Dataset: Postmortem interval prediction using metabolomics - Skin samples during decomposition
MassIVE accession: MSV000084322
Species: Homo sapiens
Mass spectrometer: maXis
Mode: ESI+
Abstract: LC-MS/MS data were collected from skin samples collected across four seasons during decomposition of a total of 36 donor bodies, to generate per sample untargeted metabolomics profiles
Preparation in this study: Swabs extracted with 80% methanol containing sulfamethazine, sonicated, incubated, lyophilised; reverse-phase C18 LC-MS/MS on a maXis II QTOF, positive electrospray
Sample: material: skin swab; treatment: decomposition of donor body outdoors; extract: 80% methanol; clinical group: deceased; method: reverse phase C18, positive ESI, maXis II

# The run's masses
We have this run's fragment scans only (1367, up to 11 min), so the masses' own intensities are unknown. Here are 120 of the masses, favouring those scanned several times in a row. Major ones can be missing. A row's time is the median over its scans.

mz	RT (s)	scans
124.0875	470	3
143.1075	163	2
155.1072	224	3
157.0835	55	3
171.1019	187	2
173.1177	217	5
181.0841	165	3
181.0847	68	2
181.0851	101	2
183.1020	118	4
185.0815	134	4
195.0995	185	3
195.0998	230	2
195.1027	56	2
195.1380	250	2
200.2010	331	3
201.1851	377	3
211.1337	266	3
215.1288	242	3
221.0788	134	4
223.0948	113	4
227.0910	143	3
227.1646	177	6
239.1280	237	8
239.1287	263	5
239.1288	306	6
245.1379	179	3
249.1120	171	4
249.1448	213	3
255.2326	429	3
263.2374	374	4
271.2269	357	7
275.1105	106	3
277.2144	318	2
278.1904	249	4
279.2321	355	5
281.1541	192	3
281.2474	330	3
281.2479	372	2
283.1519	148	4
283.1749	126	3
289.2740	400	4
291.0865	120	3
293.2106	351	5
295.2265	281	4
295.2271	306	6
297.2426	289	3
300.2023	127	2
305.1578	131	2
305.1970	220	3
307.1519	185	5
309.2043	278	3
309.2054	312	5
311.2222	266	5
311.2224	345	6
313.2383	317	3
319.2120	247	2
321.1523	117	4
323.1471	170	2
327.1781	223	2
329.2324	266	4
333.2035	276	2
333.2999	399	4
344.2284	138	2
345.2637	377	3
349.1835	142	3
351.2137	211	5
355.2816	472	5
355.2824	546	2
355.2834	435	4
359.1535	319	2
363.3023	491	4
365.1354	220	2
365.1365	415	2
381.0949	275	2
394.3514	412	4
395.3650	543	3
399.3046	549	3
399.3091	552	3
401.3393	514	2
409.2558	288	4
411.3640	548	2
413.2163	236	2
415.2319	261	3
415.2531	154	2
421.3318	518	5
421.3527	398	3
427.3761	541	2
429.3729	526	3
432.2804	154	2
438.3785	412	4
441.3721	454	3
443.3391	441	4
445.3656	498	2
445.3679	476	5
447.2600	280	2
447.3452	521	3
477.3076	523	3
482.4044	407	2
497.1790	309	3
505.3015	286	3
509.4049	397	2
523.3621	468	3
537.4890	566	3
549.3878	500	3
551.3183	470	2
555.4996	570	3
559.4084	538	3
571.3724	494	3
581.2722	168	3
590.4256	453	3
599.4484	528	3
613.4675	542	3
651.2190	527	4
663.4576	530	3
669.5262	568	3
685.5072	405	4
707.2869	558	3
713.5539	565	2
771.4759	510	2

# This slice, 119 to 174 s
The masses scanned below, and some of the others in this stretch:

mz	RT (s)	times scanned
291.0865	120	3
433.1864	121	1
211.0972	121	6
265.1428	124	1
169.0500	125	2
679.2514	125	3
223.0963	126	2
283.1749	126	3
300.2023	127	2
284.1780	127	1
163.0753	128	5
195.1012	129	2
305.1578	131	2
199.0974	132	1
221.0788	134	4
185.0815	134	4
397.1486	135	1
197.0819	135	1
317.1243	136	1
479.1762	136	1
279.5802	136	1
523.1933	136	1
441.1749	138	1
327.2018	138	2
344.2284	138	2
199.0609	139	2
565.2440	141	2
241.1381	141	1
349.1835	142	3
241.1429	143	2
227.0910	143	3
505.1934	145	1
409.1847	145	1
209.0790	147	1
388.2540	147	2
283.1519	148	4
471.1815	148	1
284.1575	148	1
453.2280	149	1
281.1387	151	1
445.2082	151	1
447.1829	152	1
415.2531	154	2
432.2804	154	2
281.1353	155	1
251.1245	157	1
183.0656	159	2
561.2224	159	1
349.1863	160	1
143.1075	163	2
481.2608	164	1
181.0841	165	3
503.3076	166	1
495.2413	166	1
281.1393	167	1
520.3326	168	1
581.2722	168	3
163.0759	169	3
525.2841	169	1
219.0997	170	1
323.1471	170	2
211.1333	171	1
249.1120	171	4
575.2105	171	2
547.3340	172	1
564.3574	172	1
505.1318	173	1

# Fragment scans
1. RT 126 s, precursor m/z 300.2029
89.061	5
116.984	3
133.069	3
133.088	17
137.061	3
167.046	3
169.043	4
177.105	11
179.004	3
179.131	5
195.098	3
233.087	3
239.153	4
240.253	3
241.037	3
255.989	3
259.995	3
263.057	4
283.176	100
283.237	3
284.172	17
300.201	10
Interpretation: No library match. No formula scored well. Neutral losses: NH3 to 283.176. Fragments with one fitting formula: 89.061 C4H9O2+.

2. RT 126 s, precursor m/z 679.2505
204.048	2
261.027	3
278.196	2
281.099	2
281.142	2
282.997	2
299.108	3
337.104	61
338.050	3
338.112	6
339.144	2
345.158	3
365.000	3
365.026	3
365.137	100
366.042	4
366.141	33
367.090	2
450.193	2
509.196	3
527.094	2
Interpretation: Best ion formula, uncertain: C35H35N8O5S+. This scan alone may not settle the call.
Structure candidates for C35H34N8O5S [M+H]+, most likely first: [C-]#[N+]C(=Cc1cc2c(s1)-c1ccc(N(C)CCOC(=O)NCc3ccc(COc4nc(N)nc5nc[nH]c45)cc3)cc1C2(C)C)C(=O)OC 0.17 | COC(=O)C(C#N)=Cc1cc2c(s1)-c1ccc(N(C)CCOC(=O)NCc3ccc(COc4nc(N)nc5nc[nH]c45)cc3)cc1C2(C)C 0.05 | something else 0.78

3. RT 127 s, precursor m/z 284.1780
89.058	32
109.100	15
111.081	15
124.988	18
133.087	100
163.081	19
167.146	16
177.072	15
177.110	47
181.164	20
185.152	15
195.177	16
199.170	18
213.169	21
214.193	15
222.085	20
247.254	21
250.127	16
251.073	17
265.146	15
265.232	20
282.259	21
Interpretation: Best ion formula, uncertain: C12H27O7+. The selected precursor is its M+1 isotope peak.

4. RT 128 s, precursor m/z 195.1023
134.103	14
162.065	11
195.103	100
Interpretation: Best ion formula, uncertain: C11H15O3+. This scan alone may not settle the call.

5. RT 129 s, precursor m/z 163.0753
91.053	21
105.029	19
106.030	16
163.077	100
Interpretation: Ion C10H11O2+, likely [M+H]+ of C10H10O2; structure open.

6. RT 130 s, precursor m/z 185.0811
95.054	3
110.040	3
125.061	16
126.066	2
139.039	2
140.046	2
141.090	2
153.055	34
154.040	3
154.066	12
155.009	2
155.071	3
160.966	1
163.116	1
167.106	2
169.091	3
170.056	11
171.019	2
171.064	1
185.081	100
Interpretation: Tentatively 3,4,5-Trimethoxyphenol, COc1cc(O)cc(OC)c1OC (C9H12O4, [M+H]+). Class: Phenols.
Annotated peaks: 185.081 C9H13O4+ (precursor) | 153.055 C8H9O3+ loss of CH4O | 141.090 C8H13O2+ loss of CO2 | 139.039 C7H7O3+ loss of C2H6O | 125.061 C7H9O2+ loss of C2H4O2
Structure candidates for C9H12O4 [M+H]+, most likely first: 3,4,5-Trimethoxyphenol, COc1cc(O)cc(OC)c1OC 0.51 | 2,3,5-trimethoxyphenol, COc1cc(O)c(OC)c(OC)c1 0.06 | 2,4,5-trimethoxyphenol, COc1cc(OC)c(OC)cc1O 0.06 | 2,4,6-Trimethoxyphenol, COc1cc(OC)c(O)c(OC)c1 0.05 | something else 0.32

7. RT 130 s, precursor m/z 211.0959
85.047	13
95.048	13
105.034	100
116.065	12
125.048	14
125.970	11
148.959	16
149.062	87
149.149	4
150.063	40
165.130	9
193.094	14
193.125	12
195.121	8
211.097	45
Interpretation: Composition C11H15O4+; not identified further. This scan alone may not settle the call.

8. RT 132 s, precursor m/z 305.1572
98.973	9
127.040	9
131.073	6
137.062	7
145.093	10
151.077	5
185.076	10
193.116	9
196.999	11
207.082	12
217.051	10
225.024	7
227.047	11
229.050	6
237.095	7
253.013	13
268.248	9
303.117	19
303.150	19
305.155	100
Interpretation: Best ion formula, uncertain: C12H26NaO7+. This ion alone may not settle the call.

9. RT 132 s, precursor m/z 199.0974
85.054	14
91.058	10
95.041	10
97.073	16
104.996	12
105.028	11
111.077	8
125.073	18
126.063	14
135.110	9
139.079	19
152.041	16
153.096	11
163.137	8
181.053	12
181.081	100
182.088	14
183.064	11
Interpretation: Composition C10H15O4+; not identified further. This scan alone may not settle the call. Much of the strong signal is not assigned to this ion.

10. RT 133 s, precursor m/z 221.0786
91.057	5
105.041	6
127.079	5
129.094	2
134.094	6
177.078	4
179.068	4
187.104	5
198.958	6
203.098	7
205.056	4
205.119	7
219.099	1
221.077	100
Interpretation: Best ion formula, uncertain: C10H14NaO4+. This ion alone may not settle the call.

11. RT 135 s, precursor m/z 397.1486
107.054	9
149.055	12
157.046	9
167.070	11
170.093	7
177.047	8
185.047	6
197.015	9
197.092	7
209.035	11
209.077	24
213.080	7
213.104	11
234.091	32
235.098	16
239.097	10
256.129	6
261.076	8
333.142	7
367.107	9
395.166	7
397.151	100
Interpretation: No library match. No formula scored well. Neutral losses: C2H8NO4P to 256.129, C6H10O5 to 235.098.

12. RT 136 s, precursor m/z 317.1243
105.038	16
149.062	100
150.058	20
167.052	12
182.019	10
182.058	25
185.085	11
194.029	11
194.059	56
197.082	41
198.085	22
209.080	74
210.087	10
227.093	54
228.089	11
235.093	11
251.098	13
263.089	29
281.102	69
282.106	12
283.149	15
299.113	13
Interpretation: Composition C14H21O8+; not identified further. Possibly formed in the source.
Annotated peaks: 299.113 C14H19O7+ loss of H2O | 281.102 C14H17O6+ loss of 2 H2O | 263.089 C14H15O5+ loss of 3 H2O | 227.093 C11H15O5+ loss of C3H6O3 | 209.080 C11H13O4+ | 197.082 C10H13O4+

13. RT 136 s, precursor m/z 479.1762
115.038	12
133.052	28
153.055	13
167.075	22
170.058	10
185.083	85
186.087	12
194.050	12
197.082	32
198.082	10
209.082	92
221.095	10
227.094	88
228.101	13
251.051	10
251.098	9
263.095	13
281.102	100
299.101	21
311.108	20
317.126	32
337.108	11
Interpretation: [M+H]+ of C20H30O13; probably Kelampayoside A, COc1cc(OC2OC(COC3OCC(O)(CO)C3O)C(O)C(O)C2O)cc(OC)c1OC or a near isomer. Class: Organooxygen compounds.
Annotated peaks: 317.126 C14H21O8+ | 281.102 C14H17O6+ | 227.094 C11H15O5+ | 221.095 C16H13O+ | 209.082 C11H13O4+ | 197.082 C10H13O4+ | 153.055 C8H9O3+ | 115.038 C5H7O3+
Structure candidates for C20H30O13 [M+H]+, most likely first: Kelampayoside A, COc1cc(OC2OC(COC3OCC(O)(CO)C3O)C(O)C(O)C2O)cc(OC)c1OC 0.23 | COc1cc(OC2OC(COC3OCC(O)C(O)C3O)C(O)C(O)C2O)cc(OC)c1OC 0.03 | something else 0.74

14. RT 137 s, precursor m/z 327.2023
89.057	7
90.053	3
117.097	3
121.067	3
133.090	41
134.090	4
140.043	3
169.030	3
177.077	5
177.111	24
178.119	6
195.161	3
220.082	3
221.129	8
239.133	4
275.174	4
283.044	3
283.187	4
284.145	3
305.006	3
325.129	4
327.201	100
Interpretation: Best ion formula, uncertain: C14H31O8+.

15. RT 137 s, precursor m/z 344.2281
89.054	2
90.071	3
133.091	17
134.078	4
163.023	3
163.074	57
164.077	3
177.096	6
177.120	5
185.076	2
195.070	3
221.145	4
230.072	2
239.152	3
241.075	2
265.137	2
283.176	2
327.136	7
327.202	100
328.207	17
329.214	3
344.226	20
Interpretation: [M+NH4]+ of C14H30O8: heptaethylene glycol, OCCOCCOCCOCCOCCOCCOCCO. Class: Organooxygen compounds. This scan alone may not settle the call.
Annotated peaks: 344.226 C14H34NO8+ (precursor) | 327.202 C14H31O8+ loss of NH3 | 163.074 C10H11O2+
Structure candidates for C14H30O8 [M+NH4]+, most likely first: heptaethylene glycol, OCCOCCOCCOCCOCCOCCOCCO 0.90 | something else 0.10

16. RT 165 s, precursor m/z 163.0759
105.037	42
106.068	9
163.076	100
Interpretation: Composition C10H11O2+; not identified further. This scan alone may not settle the call.

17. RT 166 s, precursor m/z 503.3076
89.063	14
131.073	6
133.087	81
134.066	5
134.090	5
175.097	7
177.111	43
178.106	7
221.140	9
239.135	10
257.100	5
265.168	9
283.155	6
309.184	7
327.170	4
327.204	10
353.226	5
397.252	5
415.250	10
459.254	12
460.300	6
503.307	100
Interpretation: [M+H]+ of C22H46O12, probably undecaethylene glycol, OCCOCCOCCOCCOCCOCCOCCOCCOCCOCCOCCO. Class: Organooxygen compounds.
Annotated peaks: 503.307 C22H47O12+ (precursor) | 415.250 C18H39O10+ loss of C4H8O2 | 327.204 C14H31O8+ | 257.100 C12H17O6+ | 221.140 C10H21O5+ | 177.111 C8H17O4+ | 175.097 C8H15O4+ | 133.087 C6H13O3+
Structure candidates for C22H46O12 [M+H]+, most likely first: undecaethylene glycol, OCCOCCOCCOCCOCCOCCOCCOCCOCCOCCOCCO 0.85 | something else 0.15

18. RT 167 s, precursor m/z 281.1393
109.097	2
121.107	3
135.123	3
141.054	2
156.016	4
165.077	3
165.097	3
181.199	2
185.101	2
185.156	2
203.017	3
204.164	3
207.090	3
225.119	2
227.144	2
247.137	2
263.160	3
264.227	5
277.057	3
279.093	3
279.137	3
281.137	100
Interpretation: Best ion formula, uncertain: C15H21O5+. The call may need more than this one scan.

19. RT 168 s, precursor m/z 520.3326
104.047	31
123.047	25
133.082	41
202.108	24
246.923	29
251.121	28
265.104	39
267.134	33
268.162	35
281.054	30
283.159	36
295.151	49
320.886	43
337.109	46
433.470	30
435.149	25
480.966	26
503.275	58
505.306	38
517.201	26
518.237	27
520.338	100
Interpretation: Best ion formula, uncertain: C22H50NO12+. This scan alone may not settle the call. Much of the strong signal is not assigned to this ion.

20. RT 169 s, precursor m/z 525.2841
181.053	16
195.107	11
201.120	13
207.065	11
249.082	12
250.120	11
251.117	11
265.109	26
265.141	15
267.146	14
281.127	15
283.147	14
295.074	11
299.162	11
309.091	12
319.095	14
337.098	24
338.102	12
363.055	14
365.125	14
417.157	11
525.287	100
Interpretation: Best ion formula, uncertain: C22H46NaO12+. This ion alone may not settle the call.

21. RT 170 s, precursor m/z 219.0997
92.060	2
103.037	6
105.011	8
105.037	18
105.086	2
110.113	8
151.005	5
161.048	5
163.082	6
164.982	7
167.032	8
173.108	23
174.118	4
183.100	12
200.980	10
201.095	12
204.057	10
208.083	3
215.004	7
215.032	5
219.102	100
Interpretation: Best ion formula, uncertain: C13H15O3+. This scan alone may not settle the call.

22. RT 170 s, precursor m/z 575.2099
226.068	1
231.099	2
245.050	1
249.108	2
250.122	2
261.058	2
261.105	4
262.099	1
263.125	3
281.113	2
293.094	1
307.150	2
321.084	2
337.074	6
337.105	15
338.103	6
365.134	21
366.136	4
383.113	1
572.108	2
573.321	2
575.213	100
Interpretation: Best ion formula, uncertain: C27H36NaO12+. This scan alone may not settle the call.
Annotated peaks: 575.213 C27H36NaO12+ (precursor) | 365.134 C20H22NaO5+ | 337.105 C18H18NaO5+ | 321.084 C12H17O10+ | 281.113 C16H18NaO3+ | 249.108 C12H18NaO4+ | 245.050 C6H13O10+ | 231.099 C12H16NaO3+

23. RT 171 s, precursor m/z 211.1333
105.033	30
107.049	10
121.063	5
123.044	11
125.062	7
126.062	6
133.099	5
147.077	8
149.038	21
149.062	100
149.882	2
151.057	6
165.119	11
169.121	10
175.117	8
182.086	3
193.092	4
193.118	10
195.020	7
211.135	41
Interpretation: Composition C12H19O3+; not identified further. This scan alone may not settle the call. Much of the strong signal is not assigned to this ion.

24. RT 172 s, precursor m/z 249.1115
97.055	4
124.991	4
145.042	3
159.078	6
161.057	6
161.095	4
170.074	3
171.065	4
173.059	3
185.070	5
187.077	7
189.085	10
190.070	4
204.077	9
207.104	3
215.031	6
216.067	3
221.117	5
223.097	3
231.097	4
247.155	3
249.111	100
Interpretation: Composition C14H17O4+; not identified further. This scan alone may not settle the call.

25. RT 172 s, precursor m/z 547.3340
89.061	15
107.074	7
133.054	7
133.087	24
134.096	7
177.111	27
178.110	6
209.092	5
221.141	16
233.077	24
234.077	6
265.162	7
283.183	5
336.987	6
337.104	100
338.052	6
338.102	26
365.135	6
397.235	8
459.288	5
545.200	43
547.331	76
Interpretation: Composition C24H51O13+; not identified further. This scan alone may not settle the call. Much of the strong signal is not assigned to this ion.

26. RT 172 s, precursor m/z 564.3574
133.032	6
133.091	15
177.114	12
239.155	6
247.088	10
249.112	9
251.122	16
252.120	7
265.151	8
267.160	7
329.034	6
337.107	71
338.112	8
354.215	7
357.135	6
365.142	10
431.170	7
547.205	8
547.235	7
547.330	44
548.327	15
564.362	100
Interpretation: Best ion formula, uncertain: C24H54NO13+. This scan alone may not settle the call.

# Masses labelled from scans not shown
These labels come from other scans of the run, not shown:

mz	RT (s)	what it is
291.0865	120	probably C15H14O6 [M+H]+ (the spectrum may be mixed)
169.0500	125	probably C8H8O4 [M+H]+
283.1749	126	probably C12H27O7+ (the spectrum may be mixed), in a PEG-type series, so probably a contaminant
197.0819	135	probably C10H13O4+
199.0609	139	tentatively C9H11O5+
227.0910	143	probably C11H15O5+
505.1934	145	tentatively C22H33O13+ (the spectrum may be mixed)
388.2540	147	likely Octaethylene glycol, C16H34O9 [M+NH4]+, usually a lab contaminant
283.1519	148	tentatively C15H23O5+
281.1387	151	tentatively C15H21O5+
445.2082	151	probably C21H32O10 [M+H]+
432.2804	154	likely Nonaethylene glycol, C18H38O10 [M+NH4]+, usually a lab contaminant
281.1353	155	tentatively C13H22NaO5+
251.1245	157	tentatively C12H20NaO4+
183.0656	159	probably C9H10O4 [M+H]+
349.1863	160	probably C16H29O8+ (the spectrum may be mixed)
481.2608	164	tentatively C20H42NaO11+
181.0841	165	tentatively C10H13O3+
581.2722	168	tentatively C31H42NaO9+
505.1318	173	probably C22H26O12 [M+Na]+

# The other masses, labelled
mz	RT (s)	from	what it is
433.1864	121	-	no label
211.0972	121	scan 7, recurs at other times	probably C11H15O4+ (perhaps background, or a peak's tail)
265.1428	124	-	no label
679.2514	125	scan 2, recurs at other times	tentatively C35H35N8O5S+ (perhaps background, or a peak's tail)
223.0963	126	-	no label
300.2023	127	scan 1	no label
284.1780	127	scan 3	perhaps an isotope peak of C12H27O7+
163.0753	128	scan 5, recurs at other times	probably C10H10O2 [M+H]+ (perhaps background, or a peak's tail)
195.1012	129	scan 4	tentatively C11H15O3+
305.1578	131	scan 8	tentatively C12H26NaO7+
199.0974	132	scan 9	probably C10H15O4+ (the spectrum may be mixed)
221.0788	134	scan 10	tentatively C10H14NaO4+
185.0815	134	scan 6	tentatively 3,4,5-Trimethoxyphenol, C9H12O4 [M+H]+
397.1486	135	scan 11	no label
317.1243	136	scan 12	C14H21O8+
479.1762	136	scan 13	likely Kelampayoside A or an isomer, C20H30O13 [M+H]+
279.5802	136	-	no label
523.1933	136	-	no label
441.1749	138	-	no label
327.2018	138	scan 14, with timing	probably [M+H]+ of the molecule that gives 344.2284 (likely heptaethylene glycol), usually a lab contaminant
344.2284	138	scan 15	likely heptaethylene glycol, C14H30O8 [M+NH4]+, usually a lab contaminant
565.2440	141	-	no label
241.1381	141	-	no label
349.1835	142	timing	probably [M+Na]+ of the molecule that gives 344.2284 (likely heptaethylene glycol), usually a lab contaminant
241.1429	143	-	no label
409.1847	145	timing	probably [M+K]+ of the molecule that gives 388.2540 (likely Octaethylene glycol), usually a lab contaminant
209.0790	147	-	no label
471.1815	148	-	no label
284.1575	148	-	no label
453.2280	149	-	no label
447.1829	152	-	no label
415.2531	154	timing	probably [M+H]+ of the molecule that gives 432.2804 (likely Nonaethylene glycol), usually a lab contaminant
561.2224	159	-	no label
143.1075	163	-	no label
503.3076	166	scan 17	likely undecaethylene glycol, C22H46O12 [M+H]+, usually a lab contaminant
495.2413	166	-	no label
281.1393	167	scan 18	tentatively C15H21O5+
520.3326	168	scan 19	tentatively C22H50NO12+ (the spectrum may be mixed)
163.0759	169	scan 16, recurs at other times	probably C10H11O2+ (perhaps background, or a peak's tail)
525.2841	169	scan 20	tentatively C22H46NaO12+
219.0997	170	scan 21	tentatively C13H15O3+
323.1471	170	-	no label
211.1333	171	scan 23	probably C12H19O3+ (the spectrum may be mixed)
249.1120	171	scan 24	probably C14H17O4+
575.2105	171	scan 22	tentatively C27H36NaO12+
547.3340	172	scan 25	probably C24H51O13+ (the spectrum may be mixed), in a PEG-type series, so probably a contaminant
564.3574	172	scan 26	tentatively C24H54NO13+

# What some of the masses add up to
- At 138 s, 3 masses probably come from one molecule, likely heptaethylene glycol (C14H30O8), usually a lab contaminant: 344.2284 [M+NH4]+, 327.2018 [M+H]+ and 349.1835 [M+Na]+.
- At 147 s, 2 masses probably come from one molecule, likely Octaethylene glycol (C16H34O9), usually a lab contaminant: 388.2540 [M+NH4]+ and 409.1847 [M+K]+.
- At 154 s, 2 masses probably come from one molecule, likely Nonaethylene glycol (C18H38O10), usually a lab contaminant: 432.2804 [M+NH4]+ and 415.2531 [M+H]+.